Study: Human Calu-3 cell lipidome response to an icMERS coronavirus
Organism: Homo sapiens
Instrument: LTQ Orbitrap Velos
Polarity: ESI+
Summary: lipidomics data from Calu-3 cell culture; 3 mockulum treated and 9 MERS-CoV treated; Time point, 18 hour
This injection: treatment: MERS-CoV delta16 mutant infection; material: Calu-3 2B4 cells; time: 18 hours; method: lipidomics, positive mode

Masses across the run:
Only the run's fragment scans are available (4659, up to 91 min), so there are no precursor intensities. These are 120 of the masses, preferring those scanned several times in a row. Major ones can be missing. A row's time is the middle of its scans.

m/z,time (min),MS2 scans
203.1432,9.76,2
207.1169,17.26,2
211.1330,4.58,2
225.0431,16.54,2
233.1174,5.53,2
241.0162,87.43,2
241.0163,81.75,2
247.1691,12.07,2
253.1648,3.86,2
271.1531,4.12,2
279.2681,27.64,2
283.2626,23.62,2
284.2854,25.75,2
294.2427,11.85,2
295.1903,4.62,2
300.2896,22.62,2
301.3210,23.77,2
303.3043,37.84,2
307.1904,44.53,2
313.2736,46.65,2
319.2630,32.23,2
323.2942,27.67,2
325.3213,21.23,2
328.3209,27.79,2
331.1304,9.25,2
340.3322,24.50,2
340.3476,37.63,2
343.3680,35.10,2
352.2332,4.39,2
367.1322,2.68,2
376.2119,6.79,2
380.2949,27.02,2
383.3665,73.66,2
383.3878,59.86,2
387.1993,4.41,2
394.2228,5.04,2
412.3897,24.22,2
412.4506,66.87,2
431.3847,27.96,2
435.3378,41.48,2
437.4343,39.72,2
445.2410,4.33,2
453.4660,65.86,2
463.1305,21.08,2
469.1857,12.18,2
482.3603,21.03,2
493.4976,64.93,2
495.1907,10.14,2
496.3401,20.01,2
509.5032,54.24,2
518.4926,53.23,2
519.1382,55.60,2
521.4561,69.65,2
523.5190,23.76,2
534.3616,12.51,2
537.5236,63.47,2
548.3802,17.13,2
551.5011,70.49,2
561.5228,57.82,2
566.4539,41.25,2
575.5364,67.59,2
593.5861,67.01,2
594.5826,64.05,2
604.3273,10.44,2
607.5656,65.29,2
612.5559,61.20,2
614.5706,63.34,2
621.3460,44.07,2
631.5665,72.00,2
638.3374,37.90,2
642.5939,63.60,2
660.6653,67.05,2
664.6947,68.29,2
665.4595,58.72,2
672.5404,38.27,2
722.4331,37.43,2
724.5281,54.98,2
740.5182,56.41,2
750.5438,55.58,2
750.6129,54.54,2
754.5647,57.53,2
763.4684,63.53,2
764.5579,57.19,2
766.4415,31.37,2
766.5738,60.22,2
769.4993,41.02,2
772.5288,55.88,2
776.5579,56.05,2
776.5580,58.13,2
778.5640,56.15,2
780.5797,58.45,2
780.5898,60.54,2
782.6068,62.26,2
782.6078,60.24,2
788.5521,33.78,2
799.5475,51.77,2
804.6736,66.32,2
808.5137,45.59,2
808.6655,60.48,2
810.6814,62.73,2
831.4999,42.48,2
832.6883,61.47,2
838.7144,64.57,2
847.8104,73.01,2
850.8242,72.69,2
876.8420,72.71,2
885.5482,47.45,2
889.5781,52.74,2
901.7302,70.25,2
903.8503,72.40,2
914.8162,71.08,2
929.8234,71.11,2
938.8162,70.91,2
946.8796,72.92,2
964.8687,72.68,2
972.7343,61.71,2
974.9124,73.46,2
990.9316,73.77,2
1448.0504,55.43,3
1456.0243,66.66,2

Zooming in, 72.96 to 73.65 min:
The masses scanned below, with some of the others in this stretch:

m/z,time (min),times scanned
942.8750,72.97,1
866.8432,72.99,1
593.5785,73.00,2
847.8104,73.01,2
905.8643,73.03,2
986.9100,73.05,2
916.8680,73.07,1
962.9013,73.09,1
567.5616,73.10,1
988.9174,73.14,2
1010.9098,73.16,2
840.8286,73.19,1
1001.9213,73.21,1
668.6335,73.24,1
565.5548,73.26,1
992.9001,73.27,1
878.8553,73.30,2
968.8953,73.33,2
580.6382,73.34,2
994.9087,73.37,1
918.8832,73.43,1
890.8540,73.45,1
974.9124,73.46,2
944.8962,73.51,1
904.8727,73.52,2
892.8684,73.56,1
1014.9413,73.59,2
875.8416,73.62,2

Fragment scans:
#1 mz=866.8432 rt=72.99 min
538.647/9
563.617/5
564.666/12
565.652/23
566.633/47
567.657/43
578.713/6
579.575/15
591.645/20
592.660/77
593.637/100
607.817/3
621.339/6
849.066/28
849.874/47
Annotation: Ion formula probably C55H110NO5+. What was isolated is the M+2 isotope of that ion.

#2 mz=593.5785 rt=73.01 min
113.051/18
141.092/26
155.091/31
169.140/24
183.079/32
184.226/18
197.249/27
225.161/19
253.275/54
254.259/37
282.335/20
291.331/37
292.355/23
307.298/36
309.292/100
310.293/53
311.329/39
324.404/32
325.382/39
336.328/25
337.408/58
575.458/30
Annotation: By mass alone: 141.092 C8H13O2+. No confident formula. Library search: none.

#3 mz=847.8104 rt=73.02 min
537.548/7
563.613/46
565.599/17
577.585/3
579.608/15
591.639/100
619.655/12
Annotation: Ion formula probably C55H107O5+. A better scan would help confirm this.

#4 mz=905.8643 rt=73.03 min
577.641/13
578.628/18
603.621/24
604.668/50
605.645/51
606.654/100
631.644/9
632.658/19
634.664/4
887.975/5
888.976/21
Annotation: Ion formula probably C57H113N2O5+. A better scan would help confirm this. Estimated probability 0.73.

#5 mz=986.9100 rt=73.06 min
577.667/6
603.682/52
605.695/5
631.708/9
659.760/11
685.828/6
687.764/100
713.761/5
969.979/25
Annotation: Fragment formulas: 605.695 C43H89+, 603.682 C43H87+. Ion formula C63H120NO6+; adduct and structure open. Estimated probability 0.98. Class: Glycerolipids.

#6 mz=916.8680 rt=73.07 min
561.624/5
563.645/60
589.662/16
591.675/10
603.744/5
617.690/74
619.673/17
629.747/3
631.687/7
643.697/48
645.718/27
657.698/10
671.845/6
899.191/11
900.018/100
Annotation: Ion formula probably C59H114NO5+. A better scan would help confirm this.

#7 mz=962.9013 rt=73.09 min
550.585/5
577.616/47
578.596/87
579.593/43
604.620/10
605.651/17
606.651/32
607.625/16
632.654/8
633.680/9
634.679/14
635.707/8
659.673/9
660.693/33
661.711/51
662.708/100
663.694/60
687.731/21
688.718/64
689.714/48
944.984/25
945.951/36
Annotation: Ion formula probably C61H118NO6+. What was isolated is the M+2 isotope of that ion.

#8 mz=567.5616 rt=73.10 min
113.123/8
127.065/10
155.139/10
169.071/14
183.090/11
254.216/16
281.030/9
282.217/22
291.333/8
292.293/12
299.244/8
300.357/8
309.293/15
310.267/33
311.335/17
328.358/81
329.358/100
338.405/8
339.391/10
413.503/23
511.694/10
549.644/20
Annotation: Ion formula probably C39H71N2+. A better scan would help confirm this.

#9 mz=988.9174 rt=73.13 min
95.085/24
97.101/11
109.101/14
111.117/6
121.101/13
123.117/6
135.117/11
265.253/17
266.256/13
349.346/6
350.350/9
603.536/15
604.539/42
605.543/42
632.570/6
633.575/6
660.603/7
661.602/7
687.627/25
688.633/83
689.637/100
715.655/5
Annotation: Ion formula probably C63H120NO6+. What was isolated is the M+2 isotope of that ion.

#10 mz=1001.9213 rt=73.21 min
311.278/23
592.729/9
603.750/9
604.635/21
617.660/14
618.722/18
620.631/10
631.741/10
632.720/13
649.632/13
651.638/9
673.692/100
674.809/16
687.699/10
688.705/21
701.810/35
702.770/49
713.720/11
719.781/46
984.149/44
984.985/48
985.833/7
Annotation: Ion formula probably C63H121N2O6+. Another ion of the same compound would help confirm this.

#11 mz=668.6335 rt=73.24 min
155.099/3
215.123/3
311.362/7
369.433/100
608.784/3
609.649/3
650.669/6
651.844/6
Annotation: Ion formula C45H82NO2+; adduct and structure open. A better scan would help confirm this.

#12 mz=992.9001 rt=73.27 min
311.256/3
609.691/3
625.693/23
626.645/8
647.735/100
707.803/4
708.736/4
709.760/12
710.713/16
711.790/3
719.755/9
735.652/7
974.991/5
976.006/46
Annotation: Ion formula probably C65H118NO5+. A better scan would help confirm this.

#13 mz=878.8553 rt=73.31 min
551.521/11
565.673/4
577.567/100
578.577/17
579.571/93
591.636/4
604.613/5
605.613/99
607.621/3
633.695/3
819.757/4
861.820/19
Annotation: Ion formula probably C56H112NO5+. A better scan would help confirm this. Estimated probability 0.69.

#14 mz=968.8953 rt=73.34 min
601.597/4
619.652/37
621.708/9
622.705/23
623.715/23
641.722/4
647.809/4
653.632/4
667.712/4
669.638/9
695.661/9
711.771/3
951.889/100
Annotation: Ion formula probably C63H118NO5+. A better scan would help confirm this.

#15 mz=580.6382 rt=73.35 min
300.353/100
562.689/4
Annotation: Ion formula C39H82NO+; adduct and structure open. A better scan would help confirm this. Some main peaks are unassigned, so the spectrum may be mixed.

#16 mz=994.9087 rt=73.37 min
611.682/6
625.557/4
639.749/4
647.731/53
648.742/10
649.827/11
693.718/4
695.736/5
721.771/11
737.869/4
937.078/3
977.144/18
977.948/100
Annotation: Ion formula probably C65H118NO5+. What was isolated is the M+2 isotope of that ion.

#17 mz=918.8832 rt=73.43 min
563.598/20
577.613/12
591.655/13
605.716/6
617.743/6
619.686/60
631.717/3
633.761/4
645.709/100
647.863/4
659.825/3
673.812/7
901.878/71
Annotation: Ion formula probably C59H116NO5+. A better scan would help confirm this.

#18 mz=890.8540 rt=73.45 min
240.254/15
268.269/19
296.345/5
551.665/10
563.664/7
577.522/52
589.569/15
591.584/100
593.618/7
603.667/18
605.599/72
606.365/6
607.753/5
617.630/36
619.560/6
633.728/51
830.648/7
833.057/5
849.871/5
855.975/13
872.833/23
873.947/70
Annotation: Assigned product ions: 633.728 C45H93+, 577.522 C37H69O4+. Ion formula probably C57H112NO5+.

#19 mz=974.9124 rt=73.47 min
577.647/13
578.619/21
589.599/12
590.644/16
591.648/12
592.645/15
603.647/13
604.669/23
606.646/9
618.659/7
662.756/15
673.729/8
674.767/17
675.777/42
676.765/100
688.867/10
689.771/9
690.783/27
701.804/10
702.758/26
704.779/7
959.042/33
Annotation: Fragments: 690.783 C48H100N+, 675.777 C48H99+. Ion formula probably C62H120NO6+.

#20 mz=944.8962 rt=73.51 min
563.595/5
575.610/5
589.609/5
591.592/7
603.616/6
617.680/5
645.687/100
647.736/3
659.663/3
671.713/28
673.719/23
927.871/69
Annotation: Neutral losses: NH3 to 927.871. Ion formula probably C61H118NO5+. A better scan would help confirm this.

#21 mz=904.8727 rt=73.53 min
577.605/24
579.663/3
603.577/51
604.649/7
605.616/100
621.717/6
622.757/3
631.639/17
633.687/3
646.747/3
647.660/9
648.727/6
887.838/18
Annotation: Ion formula probably C58H114NO5+. A better scan would help confirm this.

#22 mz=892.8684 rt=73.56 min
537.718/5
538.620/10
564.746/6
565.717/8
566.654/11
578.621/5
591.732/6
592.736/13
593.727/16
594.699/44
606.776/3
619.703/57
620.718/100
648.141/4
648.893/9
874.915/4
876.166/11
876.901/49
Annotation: Ion formula probably C57H114NO5+. A better scan would help confirm this.

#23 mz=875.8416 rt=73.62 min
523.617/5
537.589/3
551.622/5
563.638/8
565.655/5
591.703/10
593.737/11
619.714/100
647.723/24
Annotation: C57H111O5+; most likely C57H110O5 as [M+H]+. No structure assigned. A better scan would help confirm this. Estimated probability 0.87.

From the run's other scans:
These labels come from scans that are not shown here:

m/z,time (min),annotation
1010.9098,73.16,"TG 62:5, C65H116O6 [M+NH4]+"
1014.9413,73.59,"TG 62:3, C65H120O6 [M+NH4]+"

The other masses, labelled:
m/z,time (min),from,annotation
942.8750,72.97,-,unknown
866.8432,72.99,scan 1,perhaps an isotope peak of C55H110NO5+
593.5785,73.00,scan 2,unknown
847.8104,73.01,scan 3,tentatively C55H107O5+
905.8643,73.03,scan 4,tentatively C57H113N2O5+
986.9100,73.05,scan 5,C63H120NO6+
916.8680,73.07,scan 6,tentatively C59H114NO5+
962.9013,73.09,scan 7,perhaps an isotope peak of C61H118NO6+
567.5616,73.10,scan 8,tentatively C39H71N2+
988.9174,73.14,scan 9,perhaps an isotope peak of C63H120NO6+
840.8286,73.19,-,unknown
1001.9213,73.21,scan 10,tentatively C63H121N2O6+
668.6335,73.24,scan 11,probably C45H82NO2+
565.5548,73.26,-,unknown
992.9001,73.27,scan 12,tentatively C65H118NO5+
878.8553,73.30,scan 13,tentatively C56H112NO5+
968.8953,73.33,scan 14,tentatively C63H118NO5+
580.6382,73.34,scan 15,probably C39H82NO+ (the spectrum may be mixed)
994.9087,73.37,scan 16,perhaps an isotope peak of C65H118NO5+
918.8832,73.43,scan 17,tentatively C59H116NO5+
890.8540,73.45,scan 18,tentatively C57H112NO5+
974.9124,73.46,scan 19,tentatively C62H120NO6+
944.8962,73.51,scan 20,tentatively C61H118NO5+
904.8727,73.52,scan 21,tentatively C58H114NO5+
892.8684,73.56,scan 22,tentatively C57H114NO5+
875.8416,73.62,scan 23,probably C57H110O5 [M+H]+